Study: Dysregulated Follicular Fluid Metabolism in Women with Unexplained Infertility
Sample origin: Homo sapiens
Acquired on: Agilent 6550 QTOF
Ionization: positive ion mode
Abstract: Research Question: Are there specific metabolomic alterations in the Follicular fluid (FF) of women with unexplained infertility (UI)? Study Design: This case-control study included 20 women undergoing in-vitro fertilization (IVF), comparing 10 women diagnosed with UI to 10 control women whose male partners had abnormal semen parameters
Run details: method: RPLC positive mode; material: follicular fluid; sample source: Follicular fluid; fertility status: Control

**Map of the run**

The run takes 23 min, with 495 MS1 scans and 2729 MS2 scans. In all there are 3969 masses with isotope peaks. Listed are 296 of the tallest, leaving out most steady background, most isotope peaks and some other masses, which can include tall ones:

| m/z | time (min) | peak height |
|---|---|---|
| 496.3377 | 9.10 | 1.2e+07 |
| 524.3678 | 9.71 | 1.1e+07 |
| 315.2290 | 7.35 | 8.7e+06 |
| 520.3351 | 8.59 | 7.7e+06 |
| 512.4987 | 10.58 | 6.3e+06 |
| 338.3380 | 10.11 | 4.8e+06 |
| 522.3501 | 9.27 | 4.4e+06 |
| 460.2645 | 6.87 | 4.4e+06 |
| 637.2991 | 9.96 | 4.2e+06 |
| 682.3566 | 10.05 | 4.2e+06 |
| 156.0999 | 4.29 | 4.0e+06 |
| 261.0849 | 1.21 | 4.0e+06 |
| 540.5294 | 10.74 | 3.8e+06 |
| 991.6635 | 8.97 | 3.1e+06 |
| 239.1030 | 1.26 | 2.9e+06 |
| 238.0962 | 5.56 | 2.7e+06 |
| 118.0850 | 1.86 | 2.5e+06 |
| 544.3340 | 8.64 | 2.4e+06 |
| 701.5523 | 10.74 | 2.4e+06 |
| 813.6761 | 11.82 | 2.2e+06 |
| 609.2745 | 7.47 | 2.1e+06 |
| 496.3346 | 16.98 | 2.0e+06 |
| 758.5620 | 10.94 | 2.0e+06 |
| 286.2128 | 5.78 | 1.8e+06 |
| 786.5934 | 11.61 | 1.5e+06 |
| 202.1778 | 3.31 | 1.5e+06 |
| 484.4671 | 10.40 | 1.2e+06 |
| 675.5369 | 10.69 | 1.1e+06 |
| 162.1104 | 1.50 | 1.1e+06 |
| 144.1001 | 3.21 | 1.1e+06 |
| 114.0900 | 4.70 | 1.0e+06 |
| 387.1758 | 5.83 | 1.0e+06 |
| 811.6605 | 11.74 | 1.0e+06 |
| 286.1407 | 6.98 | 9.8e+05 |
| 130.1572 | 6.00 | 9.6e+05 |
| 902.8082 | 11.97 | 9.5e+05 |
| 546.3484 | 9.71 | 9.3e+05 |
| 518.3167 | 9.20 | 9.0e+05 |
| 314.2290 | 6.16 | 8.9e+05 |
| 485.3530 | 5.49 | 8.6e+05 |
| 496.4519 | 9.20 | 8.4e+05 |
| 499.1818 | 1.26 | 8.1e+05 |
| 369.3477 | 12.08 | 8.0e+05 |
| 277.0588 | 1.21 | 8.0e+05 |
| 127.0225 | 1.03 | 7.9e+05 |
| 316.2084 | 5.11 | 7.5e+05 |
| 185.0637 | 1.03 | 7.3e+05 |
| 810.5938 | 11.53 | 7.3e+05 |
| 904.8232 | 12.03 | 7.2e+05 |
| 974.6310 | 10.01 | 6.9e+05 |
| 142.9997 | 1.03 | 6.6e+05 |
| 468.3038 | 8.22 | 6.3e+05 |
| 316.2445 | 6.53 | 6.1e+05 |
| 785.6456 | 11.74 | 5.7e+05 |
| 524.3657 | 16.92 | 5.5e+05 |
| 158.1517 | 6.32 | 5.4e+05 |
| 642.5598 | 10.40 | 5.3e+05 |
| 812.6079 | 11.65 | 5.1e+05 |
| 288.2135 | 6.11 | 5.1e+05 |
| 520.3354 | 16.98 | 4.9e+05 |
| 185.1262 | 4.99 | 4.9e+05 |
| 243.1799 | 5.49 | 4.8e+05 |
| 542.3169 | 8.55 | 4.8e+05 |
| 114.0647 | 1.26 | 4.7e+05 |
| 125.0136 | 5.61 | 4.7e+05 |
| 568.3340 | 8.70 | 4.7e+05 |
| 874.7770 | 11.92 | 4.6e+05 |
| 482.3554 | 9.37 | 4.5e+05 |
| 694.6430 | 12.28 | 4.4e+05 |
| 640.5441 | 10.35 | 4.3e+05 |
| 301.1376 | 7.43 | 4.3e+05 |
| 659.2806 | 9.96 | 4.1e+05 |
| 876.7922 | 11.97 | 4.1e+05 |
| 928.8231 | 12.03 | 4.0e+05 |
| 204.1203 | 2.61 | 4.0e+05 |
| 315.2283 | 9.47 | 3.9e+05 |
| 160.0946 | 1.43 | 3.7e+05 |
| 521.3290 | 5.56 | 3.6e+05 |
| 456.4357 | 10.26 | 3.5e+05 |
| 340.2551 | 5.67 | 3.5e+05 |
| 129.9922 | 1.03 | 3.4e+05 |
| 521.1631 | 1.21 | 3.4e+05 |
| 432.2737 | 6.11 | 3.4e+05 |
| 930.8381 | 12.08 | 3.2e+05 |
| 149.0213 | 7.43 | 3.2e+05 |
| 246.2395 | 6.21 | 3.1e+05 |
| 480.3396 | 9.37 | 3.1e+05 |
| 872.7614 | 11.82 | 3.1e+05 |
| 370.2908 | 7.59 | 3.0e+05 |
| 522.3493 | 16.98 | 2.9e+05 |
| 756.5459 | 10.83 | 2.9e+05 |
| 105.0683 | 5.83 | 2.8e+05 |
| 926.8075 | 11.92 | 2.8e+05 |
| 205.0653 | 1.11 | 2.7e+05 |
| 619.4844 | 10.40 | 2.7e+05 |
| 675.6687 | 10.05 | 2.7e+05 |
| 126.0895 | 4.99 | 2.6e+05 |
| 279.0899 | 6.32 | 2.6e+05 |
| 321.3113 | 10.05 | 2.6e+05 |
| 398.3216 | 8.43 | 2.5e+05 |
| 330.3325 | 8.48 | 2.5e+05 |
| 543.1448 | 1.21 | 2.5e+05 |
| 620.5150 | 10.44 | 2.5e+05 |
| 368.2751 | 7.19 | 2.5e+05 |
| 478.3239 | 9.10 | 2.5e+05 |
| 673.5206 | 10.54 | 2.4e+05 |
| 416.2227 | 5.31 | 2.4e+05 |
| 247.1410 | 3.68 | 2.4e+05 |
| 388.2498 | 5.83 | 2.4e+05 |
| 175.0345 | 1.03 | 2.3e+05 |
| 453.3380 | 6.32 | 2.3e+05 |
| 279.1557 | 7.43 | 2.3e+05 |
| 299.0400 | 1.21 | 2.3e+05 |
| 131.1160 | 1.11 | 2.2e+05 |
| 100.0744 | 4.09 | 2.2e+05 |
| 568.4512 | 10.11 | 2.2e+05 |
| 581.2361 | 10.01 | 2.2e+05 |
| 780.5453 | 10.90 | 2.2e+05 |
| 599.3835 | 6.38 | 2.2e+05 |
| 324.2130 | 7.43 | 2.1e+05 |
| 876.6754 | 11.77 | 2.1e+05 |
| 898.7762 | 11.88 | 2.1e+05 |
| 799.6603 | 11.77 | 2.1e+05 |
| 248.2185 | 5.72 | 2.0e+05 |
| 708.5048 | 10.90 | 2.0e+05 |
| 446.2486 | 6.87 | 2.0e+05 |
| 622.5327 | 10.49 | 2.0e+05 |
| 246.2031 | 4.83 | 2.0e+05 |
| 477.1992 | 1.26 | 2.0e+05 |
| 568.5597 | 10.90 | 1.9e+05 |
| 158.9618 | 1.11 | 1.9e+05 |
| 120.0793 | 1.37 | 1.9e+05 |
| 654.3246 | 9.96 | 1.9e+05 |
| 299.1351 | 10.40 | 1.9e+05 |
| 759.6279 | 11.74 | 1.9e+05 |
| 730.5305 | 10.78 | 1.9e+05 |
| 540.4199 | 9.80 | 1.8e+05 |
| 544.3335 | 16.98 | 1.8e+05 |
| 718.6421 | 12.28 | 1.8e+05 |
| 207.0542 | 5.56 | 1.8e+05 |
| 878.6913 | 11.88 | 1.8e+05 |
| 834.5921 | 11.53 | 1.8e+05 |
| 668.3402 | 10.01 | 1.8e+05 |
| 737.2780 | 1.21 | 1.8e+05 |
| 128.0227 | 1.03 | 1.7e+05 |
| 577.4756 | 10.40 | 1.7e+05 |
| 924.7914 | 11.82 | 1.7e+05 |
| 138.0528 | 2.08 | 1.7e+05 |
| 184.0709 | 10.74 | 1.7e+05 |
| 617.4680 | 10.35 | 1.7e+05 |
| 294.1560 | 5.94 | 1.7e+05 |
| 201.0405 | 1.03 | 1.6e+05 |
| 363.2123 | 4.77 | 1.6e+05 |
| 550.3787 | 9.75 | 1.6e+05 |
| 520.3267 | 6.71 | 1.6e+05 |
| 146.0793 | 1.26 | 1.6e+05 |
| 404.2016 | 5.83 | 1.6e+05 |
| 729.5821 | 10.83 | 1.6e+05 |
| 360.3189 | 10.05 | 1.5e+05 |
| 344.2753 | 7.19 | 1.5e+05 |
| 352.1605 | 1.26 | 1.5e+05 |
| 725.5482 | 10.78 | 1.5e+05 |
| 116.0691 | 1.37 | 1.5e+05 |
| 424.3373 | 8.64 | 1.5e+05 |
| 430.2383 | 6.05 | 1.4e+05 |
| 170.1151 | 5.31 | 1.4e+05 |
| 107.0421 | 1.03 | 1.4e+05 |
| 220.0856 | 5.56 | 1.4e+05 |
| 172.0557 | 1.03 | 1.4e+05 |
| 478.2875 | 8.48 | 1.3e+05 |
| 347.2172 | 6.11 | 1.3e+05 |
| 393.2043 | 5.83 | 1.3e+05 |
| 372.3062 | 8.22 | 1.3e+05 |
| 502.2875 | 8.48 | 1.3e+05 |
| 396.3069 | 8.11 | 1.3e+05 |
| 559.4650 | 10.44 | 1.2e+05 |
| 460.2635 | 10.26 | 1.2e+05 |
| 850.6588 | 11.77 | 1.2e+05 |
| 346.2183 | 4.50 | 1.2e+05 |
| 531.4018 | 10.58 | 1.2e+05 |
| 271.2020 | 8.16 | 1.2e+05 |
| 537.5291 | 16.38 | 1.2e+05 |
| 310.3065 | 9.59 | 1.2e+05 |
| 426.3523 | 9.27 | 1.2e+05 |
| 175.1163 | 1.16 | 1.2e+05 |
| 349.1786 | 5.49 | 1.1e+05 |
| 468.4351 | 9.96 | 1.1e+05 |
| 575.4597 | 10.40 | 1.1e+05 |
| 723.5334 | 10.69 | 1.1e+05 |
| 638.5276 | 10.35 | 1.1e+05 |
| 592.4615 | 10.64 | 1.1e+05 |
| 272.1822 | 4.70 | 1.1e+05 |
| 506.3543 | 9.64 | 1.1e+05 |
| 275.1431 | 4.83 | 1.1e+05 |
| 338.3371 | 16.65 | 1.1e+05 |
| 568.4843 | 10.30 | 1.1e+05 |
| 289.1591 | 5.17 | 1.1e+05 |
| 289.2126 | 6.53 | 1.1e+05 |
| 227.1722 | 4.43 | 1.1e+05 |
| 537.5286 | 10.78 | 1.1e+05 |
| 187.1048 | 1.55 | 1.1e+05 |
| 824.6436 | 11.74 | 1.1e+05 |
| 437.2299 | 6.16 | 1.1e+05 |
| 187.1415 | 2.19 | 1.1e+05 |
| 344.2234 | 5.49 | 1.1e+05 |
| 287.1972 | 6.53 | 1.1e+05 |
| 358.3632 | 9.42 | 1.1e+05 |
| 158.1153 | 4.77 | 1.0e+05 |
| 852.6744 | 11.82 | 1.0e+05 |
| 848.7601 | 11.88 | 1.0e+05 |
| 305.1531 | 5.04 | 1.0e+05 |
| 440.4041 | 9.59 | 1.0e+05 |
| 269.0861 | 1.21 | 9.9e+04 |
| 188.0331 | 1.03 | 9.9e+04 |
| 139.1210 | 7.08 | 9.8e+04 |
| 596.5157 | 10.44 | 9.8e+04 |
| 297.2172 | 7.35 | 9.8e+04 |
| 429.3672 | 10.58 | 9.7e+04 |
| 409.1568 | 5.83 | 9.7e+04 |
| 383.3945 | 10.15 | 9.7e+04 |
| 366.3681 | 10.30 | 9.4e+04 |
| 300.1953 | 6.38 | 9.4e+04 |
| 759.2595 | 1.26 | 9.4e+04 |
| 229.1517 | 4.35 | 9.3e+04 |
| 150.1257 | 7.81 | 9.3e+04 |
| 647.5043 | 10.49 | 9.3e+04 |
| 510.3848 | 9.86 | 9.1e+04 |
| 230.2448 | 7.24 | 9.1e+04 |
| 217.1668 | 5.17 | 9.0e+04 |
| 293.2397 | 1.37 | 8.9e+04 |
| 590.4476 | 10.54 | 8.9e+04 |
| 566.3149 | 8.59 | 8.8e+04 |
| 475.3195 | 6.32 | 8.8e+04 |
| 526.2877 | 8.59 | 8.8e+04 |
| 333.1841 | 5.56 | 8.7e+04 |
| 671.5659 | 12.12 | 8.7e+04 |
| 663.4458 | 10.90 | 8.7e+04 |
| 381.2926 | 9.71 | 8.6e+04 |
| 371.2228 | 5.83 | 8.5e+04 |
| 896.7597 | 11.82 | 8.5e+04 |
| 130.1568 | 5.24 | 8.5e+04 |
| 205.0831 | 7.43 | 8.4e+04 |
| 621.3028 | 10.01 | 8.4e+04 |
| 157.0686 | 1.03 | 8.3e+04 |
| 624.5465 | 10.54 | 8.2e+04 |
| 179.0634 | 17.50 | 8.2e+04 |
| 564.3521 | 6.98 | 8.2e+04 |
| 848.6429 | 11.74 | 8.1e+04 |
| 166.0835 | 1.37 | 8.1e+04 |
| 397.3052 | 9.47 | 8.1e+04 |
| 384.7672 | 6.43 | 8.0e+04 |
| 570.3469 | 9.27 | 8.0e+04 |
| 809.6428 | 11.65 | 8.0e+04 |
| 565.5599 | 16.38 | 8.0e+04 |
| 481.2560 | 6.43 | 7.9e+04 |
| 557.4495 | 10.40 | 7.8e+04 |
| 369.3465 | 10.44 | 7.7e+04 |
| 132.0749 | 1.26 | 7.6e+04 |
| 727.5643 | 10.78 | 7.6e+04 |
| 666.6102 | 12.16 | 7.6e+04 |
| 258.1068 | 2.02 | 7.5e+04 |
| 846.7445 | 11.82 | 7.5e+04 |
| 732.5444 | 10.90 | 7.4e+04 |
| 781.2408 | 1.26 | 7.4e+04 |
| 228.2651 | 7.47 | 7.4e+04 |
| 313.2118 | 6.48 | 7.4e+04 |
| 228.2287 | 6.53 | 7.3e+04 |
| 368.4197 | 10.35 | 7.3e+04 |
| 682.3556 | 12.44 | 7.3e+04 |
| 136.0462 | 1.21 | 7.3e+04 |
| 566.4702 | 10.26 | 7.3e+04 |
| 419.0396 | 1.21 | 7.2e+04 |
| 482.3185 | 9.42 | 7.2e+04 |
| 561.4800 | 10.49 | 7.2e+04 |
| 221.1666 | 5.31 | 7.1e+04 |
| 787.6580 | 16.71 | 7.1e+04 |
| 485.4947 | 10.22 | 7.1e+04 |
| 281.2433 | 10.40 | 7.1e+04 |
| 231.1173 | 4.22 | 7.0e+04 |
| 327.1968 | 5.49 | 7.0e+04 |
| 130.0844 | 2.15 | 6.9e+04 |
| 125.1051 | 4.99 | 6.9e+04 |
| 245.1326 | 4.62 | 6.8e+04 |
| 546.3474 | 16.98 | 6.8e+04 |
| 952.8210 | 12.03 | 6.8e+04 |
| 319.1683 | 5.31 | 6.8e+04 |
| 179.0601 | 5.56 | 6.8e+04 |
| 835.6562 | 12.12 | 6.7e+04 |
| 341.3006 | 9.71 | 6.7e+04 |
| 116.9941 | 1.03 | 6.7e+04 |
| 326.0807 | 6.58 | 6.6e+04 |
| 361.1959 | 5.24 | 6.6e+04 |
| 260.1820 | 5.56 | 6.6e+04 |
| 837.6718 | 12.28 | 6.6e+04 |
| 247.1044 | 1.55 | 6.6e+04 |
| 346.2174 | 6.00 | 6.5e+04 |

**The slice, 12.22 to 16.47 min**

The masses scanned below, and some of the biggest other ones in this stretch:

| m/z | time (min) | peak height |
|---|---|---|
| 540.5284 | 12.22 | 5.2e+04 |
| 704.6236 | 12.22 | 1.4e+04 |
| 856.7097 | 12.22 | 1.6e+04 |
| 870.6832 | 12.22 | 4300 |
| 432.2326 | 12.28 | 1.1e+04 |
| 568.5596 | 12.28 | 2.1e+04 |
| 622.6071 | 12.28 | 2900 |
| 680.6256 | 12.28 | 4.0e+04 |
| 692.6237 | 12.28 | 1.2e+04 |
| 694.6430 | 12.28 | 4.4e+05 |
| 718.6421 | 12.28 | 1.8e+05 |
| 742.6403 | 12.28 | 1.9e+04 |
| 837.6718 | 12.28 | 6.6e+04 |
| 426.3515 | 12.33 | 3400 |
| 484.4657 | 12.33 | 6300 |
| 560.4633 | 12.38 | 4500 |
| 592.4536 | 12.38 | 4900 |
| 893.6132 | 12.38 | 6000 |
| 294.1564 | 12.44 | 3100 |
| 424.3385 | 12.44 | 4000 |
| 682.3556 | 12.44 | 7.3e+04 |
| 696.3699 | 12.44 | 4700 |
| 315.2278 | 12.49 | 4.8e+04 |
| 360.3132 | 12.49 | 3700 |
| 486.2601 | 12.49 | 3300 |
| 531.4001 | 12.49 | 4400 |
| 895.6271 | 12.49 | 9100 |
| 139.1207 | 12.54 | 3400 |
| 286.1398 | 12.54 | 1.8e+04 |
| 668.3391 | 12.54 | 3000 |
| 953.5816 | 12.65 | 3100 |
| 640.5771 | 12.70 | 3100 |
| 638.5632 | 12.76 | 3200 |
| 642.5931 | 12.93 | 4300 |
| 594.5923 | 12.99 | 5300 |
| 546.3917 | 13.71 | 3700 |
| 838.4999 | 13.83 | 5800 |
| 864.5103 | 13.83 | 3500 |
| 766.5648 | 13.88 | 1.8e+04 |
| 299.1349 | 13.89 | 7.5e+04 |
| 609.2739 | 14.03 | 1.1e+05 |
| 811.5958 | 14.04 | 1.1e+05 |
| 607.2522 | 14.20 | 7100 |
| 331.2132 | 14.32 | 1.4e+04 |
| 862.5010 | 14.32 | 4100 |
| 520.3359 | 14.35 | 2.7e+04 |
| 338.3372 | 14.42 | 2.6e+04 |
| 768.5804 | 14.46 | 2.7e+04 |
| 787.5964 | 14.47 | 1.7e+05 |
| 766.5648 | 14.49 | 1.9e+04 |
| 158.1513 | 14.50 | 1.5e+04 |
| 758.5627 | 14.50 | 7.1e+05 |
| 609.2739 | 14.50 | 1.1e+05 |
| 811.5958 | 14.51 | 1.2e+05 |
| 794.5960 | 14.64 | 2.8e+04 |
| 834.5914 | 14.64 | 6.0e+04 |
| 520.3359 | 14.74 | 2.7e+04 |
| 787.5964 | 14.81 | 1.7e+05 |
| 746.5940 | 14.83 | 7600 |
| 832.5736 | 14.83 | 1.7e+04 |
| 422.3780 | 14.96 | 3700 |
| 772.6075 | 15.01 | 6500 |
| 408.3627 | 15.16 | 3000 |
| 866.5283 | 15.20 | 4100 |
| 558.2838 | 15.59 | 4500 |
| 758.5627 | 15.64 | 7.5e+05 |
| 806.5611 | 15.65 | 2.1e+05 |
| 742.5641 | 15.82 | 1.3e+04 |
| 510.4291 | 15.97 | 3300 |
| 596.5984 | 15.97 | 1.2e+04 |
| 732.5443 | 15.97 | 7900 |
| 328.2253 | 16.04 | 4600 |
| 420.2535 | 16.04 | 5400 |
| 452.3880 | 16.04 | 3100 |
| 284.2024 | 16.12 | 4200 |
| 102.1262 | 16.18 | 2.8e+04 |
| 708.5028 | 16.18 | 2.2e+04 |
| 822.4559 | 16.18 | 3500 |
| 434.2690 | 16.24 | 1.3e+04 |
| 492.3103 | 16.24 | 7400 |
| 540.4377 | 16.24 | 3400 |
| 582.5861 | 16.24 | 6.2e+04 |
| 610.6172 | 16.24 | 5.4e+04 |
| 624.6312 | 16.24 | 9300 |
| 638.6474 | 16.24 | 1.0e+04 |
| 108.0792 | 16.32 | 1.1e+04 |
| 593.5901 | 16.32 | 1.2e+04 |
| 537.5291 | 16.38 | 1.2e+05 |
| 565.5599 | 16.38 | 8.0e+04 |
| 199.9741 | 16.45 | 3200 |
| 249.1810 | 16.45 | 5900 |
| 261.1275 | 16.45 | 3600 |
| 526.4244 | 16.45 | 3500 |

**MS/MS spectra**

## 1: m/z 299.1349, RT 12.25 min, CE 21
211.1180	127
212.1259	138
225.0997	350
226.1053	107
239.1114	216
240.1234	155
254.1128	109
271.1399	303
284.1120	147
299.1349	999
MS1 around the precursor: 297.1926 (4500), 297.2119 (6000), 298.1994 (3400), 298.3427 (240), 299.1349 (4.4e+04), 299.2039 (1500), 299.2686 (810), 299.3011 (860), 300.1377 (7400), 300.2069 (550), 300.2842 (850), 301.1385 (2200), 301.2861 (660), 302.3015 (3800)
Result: Likely formula C17H18N2O3 ([M+H]+, ion C17H19N2O3+).

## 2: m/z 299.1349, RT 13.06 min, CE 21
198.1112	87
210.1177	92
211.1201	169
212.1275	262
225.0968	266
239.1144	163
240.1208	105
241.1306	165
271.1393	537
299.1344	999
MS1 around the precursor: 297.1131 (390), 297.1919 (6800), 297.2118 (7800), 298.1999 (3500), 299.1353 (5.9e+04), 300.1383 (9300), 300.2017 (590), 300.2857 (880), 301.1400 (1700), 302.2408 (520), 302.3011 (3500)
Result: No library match. No formula scored well. Losses from the precursor: CO to 271.1393, C2H4O2 to 239.1144.

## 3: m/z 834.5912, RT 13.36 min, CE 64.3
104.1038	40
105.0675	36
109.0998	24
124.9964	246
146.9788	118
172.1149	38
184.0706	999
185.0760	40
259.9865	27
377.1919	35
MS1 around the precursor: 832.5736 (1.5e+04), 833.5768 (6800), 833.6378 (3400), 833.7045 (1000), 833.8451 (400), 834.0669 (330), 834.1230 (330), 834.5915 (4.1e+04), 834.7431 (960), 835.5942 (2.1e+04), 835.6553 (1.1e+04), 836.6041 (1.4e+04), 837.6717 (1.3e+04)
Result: Ion formula C48H85NO8P+; adduct and structure open.

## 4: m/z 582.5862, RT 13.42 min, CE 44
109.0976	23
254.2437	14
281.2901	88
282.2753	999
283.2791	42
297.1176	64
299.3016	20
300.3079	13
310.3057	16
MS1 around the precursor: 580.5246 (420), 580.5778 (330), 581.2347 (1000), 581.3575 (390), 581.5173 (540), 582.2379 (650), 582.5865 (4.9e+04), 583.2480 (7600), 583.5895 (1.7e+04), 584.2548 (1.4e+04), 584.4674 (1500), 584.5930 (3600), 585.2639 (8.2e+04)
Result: Ion formula C36H76N3O2+; adduct and structure open. This ion alone may not settle the call.

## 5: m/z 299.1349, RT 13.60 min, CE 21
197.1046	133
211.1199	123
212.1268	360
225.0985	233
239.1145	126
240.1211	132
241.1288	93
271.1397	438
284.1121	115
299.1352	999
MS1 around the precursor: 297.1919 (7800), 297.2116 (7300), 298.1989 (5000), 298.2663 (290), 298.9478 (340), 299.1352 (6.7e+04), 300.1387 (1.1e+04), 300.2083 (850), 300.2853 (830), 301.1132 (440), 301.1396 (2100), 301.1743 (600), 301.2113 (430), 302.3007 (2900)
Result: Tentative composition C17H19N2O3+. This scan alone may not settle the call.

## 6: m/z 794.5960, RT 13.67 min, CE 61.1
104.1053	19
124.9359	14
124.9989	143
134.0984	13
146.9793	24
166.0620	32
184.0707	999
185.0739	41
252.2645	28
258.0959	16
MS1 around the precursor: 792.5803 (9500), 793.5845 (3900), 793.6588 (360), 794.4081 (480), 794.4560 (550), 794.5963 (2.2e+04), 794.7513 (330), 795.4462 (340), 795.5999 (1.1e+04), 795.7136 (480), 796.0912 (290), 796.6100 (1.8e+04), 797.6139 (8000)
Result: Fragments: 184.0707 C5H15NO4P+, 124.9989 C2H6O4P+. Likely formula C46H84NO7P ([M+H]+, ion C46H85NO7P+). Class: Glycerophospholipids.

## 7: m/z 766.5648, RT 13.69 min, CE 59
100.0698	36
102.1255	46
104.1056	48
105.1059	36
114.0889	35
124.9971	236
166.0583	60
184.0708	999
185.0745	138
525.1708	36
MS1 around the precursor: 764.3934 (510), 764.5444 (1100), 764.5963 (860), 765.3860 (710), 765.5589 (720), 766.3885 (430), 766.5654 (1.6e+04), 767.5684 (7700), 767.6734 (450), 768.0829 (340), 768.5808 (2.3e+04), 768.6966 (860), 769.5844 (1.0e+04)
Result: Fragment formulas: 184.0708 C5H15NO4P+, 104.1056 C5H14NO+. Lipid: PC O-36:5 (C44H80NO7P, [M+H]+). Only the total of carbons and double bonds is known.

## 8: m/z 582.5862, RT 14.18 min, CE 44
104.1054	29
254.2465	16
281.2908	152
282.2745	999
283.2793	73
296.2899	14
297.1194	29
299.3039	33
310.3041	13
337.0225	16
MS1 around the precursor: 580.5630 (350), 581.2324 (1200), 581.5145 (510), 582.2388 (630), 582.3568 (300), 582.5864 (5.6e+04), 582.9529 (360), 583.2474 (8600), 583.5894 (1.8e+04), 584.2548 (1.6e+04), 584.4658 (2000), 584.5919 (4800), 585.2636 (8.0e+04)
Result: Ion formula C36H76N3O2+; adduct and structure open. This ion alone may not settle the call. Some main peaks are unassigned, so the spectrum may be mixed.

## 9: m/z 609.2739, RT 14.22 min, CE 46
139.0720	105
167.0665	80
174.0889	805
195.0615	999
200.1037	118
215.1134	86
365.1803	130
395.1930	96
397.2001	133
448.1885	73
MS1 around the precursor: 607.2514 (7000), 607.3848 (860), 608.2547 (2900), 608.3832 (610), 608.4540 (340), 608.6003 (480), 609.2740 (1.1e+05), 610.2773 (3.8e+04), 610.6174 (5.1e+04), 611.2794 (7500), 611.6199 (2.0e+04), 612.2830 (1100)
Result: Ion formula C33H41N2O9+; adduct and structure open. This scan alone may not settle the call.

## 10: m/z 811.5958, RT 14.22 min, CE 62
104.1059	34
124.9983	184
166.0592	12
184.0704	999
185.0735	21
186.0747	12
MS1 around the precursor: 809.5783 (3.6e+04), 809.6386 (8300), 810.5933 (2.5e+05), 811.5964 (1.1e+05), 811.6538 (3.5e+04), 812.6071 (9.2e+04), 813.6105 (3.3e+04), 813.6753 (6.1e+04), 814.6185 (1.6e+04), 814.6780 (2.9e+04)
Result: Ion formula C46H85NO8P+; adduct and structure open. The selected precursor is its M+1 isotope peak.

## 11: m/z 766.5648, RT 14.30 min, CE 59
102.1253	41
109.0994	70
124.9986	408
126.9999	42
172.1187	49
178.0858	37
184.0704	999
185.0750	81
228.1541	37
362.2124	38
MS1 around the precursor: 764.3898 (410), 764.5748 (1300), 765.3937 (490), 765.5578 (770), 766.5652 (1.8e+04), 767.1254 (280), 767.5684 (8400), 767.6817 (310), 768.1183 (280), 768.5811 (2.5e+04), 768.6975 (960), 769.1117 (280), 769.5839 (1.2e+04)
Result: Ion formula C44H81NO7P+; adduct and structure open. Class: Glycerophospholipids. This scan alone may not settle the call.

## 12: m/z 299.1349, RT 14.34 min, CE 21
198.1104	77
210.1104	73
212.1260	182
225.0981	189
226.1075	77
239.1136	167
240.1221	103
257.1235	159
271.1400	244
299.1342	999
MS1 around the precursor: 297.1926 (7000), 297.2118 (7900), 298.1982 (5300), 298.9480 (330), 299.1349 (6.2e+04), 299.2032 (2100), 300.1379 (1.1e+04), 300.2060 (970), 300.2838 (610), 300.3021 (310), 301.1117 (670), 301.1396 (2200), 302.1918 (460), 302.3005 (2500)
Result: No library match. No formula scored well. Losses from the precursor: CO to 271.1400, C2H2O to 257.1235, C2H4O2 to 239.1136.

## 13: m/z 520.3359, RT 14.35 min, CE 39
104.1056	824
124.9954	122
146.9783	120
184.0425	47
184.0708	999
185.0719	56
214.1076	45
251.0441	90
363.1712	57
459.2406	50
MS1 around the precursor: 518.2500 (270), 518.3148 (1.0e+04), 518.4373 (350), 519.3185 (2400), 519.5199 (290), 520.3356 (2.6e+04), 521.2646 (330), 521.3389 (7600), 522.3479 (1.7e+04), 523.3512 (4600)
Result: Likely formula C26H50NO7P ([M+H]+, ion C26H51NO7P+). Class: Glycerophospholipids.

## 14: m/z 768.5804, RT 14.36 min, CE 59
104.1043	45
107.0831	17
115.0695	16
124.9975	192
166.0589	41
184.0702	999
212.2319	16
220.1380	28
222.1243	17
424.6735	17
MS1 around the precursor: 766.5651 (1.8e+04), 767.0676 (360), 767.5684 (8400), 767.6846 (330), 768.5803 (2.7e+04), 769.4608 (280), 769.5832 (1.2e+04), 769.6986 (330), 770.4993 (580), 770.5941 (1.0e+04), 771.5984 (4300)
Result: Tentative composition C44H81NO7P+. The selected precursor is its M+2 isotope peak.

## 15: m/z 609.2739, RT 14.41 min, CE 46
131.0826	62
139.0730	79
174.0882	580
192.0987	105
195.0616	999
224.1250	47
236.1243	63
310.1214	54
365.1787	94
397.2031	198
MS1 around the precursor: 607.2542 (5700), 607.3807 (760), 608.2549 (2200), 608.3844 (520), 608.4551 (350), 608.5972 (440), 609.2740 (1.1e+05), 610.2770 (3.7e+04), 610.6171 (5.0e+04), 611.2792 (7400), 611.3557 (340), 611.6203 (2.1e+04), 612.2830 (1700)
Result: Fragment formulas: 365.1787 C16H29O9+, 310.1214 C22H16NO+, 224.1250 C12H18NO3+. Ion formula C33H41N2O9+; adduct and structure open.

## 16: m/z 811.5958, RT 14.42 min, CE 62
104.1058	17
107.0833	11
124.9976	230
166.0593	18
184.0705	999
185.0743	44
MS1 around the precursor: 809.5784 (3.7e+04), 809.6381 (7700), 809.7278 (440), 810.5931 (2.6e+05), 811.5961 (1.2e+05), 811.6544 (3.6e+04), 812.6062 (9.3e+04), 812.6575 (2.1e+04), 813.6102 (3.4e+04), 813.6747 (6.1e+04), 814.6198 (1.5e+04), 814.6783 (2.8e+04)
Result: Ion formula C46H85NO8P+; adduct and structure open. The selected precursor is its M+1 isotope peak.

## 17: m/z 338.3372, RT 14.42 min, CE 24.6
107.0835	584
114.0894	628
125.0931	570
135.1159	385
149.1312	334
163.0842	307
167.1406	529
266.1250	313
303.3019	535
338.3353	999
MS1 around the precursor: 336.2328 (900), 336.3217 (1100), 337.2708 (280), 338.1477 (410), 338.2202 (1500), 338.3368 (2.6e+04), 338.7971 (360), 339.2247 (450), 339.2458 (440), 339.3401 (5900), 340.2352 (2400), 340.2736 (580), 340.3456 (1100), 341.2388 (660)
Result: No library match. No formula scored well. Fragments with one fitting formula: 135.1159 C10H15+.

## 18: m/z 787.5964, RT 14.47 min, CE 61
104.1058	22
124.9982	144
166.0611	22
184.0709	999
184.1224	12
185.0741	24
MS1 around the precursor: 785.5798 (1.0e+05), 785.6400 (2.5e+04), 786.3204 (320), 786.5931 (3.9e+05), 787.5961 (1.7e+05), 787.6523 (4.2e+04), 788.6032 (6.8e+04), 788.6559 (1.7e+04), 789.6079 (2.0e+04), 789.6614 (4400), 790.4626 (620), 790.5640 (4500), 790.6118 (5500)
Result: Ion formula C44H85NO8P+; adduct and structure open. Class: Glycerophospholipids. The selected precursor is its M+1 isotope peak.

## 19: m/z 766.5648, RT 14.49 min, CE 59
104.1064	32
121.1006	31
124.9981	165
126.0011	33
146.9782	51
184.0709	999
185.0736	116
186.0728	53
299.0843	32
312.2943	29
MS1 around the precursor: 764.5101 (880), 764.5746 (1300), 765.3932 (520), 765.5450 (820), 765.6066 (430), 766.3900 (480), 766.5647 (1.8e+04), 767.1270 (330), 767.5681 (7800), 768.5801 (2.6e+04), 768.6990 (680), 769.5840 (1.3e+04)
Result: Assigned ions: 184.0709 C5H15NO4P+, 124.9981 C2H6O4P+. Ion formula C44H81NO7P+; adduct and structure open. Class: Glycerophospholipids.

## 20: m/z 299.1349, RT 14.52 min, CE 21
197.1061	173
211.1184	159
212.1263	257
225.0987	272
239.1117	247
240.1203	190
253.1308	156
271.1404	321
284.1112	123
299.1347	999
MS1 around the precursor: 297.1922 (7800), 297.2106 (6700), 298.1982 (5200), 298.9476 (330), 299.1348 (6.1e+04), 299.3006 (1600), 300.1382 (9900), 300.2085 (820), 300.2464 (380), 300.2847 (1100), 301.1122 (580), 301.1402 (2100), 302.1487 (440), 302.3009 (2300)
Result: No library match. No formula scored well. Losses from the precursor: CO to 271.1404, CH2O2 to 253.1308.

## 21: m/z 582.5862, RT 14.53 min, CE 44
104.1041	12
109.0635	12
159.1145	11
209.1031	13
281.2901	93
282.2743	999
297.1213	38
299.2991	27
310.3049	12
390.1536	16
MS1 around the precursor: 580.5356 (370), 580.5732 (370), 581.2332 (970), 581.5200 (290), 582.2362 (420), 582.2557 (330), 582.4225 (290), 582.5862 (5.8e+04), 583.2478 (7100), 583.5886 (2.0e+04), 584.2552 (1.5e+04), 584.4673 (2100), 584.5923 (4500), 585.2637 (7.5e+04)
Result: Ion formula C36H76N3O2+; adduct and structure open. This ion alone may not settle the call. Some main peaks are unassigned, so the spectrum may be mixed.

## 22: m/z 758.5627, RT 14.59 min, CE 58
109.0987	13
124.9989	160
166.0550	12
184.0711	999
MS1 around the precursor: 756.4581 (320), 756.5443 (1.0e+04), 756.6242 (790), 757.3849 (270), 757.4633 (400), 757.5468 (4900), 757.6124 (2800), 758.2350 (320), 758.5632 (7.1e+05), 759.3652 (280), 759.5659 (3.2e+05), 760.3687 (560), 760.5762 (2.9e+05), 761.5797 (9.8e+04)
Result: Fragments: 184.0711 C5H15NO4P+, 124.9989 C2H6O4P+. Likely formula C42H80NO8P ([M+H]+, ion C42H81NO8P+). Class: Glycerophospholipids.

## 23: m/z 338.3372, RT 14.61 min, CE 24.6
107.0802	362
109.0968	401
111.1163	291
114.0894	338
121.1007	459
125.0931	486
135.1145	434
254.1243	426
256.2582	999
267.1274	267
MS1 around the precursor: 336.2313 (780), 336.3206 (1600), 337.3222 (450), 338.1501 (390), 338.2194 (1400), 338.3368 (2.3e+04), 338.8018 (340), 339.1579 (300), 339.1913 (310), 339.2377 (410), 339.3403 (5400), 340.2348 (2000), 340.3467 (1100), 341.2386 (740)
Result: Tentative composition C22H44NO+. This scan alone may not settle the call. Some main peaks are unassigned, so the spectrum may be mixed.

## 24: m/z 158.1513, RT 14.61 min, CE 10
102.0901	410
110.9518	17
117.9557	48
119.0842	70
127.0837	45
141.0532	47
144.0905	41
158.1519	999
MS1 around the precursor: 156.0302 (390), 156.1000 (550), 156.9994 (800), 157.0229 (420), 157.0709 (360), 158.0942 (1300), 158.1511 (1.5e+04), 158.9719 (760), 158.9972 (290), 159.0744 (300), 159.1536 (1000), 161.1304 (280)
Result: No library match. No formula scored well. Losses from the precursor: C4H8 to 102.0901.

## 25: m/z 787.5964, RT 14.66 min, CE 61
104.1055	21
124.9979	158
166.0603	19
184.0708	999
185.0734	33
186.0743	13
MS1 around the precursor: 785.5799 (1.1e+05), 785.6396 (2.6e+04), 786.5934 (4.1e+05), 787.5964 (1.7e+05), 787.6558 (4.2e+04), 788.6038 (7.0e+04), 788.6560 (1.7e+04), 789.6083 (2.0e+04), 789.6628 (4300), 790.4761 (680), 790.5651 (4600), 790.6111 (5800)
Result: Ion formula C44H85NO8P+; adduct and structure open. Class: Glycerophospholipids. The selected precursor is its M+1 isotope peak.

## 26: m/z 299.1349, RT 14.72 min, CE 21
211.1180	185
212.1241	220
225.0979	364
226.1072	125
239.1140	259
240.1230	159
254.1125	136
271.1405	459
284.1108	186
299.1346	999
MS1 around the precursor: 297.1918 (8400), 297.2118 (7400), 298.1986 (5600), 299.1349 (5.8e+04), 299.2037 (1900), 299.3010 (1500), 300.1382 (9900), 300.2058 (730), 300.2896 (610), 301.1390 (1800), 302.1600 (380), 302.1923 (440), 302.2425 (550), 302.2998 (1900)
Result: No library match. No formula scored well. Losses from the precursor: CO to 271.1405, CH3NO to 254.1125, C2H4O2 to 239.1140.

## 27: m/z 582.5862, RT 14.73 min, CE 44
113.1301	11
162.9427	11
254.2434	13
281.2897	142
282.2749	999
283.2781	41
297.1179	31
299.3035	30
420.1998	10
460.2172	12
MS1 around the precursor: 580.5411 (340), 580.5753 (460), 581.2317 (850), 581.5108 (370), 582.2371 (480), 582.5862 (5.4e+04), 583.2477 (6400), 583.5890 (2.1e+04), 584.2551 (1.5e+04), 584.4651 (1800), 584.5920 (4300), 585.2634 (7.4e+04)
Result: Ion formula C36H76N3O2+; adduct and structure open. This ion alone may not settle the call. Some main peaks are unassigned, so the spectrum may be mixed.

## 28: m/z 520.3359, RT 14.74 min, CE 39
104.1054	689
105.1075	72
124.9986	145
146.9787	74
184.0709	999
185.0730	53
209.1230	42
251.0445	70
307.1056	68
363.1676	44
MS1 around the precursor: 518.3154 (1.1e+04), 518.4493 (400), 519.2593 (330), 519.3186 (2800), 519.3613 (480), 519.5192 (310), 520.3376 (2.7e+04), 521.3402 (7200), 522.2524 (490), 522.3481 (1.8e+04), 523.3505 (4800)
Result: Assigned ions: 251.0445 C12H12O4P+, 184.0709 C5H15NO4P+, 124.9986 C2H6O4P+, 104.1054 C5H14NO+. Likely formula C26H50NO7P ([M+H]+, ion C26H51NO7P+). Class: Glycerophospholipids.

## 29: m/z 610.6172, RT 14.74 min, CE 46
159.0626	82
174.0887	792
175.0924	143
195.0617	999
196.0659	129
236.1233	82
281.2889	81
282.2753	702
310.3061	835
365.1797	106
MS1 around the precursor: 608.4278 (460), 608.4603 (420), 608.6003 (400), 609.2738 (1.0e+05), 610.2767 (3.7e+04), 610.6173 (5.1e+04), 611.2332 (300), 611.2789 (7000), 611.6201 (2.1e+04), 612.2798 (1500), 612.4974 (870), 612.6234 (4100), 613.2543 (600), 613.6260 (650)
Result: Tentative composition C38H80N3O2+. This ion alone may not settle the call. Some main peaks are unassigned, so the spectrum may be mixed.

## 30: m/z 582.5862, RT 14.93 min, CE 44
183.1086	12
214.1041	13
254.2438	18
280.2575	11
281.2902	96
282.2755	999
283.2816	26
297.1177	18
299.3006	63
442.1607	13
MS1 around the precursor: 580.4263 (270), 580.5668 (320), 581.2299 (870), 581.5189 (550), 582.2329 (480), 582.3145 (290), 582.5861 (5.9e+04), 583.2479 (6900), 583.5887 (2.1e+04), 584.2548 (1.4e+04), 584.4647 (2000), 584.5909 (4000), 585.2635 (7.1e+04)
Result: Ion formula C36H76N3O2+; adduct and structure open. This ion alone may not settle the call.

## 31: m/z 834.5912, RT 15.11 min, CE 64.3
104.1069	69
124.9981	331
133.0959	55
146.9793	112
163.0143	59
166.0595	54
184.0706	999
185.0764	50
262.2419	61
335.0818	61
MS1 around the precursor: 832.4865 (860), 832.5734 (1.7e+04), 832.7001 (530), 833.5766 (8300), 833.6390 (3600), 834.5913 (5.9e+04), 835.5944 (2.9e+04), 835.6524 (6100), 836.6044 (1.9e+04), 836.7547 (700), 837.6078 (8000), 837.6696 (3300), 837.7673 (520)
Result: Fragment formulas: 163.0143 C5H8O4P+, 124.9981 C2H6O4P+, 104.1069 C5H14NO+. Ion formula C48H85NO8P+; adduct and structure open. Class: Glycerophospholipids.

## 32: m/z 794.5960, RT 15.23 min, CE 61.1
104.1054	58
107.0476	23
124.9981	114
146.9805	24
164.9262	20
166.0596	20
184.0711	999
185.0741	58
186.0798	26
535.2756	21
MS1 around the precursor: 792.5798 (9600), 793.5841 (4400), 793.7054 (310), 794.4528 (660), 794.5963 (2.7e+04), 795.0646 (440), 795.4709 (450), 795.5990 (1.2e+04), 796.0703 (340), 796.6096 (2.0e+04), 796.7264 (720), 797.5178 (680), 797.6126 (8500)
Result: Assigned ions: 184.0711 C5H15NO4P+, 124.9981 C2H6O4P+, 104.1054 C5H14NO+. Likely formula C46H84NO7P ([M+H]+, ion C46H85NO7P+). Class: Glycerophospholipids.

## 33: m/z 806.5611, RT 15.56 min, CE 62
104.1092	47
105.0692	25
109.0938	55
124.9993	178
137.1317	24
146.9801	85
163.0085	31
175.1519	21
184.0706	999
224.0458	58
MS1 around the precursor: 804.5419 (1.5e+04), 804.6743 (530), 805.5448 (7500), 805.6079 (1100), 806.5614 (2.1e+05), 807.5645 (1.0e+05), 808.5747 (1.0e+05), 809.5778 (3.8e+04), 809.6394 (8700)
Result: Fragments: 224.0458 C10H11NO3P+, 124.9993 C2H6O4P+. Ion formula C46H81NO8P+; adduct and structure open.

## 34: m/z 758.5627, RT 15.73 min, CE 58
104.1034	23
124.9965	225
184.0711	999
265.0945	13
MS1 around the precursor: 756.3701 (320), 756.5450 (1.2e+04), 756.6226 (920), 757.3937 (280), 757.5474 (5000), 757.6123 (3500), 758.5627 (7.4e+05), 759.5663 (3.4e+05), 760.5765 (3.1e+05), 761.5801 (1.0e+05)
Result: Likely formula C42H80NO8P ([M+H]+, ion C42H81NO8P+). Class: Glycerophospholipids.

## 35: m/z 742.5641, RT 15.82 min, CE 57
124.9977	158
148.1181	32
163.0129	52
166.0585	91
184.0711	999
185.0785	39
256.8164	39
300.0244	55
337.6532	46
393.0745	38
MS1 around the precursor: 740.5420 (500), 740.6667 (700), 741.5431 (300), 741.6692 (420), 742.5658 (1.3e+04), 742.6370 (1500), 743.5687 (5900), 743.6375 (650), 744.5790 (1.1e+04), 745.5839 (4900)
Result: Likely formula C42H80NO7P ([M+H]+, ion C42H81NO7P+). Class: Glycerophospholipids. This scan alone may not settle the call.

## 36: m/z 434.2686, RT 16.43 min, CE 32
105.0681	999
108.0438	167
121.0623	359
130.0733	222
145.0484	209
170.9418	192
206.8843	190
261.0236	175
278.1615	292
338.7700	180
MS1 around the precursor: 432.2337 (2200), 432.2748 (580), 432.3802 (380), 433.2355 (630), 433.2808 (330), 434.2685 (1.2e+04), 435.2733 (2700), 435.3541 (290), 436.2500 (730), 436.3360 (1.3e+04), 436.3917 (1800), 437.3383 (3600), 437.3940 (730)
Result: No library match. No formula scored well. Fragments with one fitting formula: 108.0438 C6H6NO+, 105.0681 C8H9+.

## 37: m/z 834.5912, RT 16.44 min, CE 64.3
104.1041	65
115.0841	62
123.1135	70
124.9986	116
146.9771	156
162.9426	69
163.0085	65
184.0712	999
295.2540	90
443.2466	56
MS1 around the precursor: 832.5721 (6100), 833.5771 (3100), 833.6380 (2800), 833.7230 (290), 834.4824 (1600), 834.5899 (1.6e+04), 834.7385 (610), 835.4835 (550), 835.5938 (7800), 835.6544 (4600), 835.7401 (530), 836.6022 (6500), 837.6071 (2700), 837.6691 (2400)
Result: Peaks explained: 184.0712 C5H15NO4P+, 124.9986 C2H6O4P+. Tentatively the lipid PC 40:6 (C48H84NO8P, [M+H]+).

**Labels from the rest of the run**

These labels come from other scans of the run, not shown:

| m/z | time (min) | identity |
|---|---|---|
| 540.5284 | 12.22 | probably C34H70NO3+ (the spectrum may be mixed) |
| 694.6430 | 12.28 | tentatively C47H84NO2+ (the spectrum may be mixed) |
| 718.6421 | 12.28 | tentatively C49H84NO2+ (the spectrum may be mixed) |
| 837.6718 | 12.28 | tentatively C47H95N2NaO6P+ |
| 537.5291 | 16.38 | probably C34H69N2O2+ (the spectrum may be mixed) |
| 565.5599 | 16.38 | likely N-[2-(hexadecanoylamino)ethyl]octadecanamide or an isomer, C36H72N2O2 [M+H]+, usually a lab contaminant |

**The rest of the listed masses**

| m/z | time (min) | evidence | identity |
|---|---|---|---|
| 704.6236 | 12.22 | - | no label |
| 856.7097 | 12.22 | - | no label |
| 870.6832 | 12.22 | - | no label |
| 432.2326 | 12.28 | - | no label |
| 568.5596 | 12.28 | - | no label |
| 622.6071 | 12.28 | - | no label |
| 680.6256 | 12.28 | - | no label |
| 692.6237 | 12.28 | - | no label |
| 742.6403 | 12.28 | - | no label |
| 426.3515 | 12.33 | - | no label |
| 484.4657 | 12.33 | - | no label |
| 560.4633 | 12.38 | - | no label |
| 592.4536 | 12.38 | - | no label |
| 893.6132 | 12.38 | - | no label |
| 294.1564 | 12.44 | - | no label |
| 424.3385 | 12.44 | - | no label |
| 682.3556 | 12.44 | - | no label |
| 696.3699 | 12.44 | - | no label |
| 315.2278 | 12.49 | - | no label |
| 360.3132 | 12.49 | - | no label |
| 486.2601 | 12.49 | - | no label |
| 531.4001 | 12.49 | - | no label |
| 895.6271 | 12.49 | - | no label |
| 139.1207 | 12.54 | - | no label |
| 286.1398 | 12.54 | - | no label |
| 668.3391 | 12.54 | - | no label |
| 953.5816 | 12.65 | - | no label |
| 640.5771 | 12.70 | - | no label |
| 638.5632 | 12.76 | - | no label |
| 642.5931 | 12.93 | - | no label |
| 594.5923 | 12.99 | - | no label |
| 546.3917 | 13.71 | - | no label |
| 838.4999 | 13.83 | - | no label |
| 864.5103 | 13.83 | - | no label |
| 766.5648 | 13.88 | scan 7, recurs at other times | PC O-36:5, C44H80NO7P [M+H]+ (perhaps background, or a peak's tail) |
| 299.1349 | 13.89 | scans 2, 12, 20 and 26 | no label |
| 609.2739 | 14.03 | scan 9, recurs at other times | probably C33H41N2O9+ (perhaps background, or a peak's tail) |
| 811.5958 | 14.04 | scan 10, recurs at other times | perhaps an isotope peak of C46H85NO8P+ (perhaps background, or a peak's tail) |
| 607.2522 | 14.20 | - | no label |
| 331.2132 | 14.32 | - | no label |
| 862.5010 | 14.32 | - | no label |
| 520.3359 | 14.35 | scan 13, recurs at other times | probably C26H50NO7P [M+H]+ (perhaps background, or a peak's tail) |
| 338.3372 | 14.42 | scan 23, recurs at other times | tentatively C22H44NO+ (the spectrum may be mixed) (perhaps background, or a peak's tail) |
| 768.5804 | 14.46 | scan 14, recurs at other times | perhaps an isotope peak of C44H81NO7P+ (perhaps background, or a peak's tail) |
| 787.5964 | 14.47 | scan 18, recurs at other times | perhaps an isotope peak of C44H85NO8P+ (perhaps background, or a peak's tail) |
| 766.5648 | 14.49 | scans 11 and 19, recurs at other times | probably C44H81NO7P+ (perhaps background, or a peak's tail) |
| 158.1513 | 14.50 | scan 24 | no label |
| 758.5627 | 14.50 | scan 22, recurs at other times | probably C42H80NO8P [M+H]+ (perhaps background, or a peak's tail) |
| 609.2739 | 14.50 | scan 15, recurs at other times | probably C33H41N2O9+ (perhaps background, or a peak's tail) |
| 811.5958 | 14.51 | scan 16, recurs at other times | perhaps an isotope peak of C46H85NO8P+ (perhaps background, or a peak's tail) |
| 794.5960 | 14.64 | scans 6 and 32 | probably C46H84NO7P [M+H]+ |
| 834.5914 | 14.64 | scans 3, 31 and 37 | tentatively PC 40:6, C48H84NO8P [M+H]+ |
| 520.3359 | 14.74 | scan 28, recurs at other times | probably C26H50NO7P [M+H]+ (perhaps background, or a peak's tail) |
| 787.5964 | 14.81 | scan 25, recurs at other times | perhaps an isotope peak of C44H85NO8P+ (perhaps background, or a peak's tail) |
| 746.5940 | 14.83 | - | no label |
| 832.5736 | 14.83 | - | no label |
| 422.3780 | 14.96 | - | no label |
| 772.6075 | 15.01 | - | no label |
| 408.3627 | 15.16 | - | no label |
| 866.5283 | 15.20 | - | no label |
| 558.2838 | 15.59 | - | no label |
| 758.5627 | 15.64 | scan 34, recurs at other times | probably C42H80NO8P [M+H]+ (perhaps background, or a peak's tail) |
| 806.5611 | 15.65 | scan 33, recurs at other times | C46H81NO8P+ (perhaps background, or a peak's tail) |
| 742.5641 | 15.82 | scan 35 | probably C42H80NO7P [M+H]+ |
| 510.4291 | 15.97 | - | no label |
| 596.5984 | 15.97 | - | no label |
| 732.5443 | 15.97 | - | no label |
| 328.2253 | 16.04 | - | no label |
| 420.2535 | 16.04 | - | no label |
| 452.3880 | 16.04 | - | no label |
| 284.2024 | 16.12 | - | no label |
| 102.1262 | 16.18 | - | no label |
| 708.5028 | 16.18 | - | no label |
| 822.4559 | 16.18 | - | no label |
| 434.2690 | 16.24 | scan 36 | no label |
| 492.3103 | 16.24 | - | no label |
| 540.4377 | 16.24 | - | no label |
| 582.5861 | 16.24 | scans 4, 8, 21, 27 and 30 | probably C36H76N3O2+ |
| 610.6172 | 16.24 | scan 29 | tentatively C38H80N3O2+ (the spectrum may be mixed) |
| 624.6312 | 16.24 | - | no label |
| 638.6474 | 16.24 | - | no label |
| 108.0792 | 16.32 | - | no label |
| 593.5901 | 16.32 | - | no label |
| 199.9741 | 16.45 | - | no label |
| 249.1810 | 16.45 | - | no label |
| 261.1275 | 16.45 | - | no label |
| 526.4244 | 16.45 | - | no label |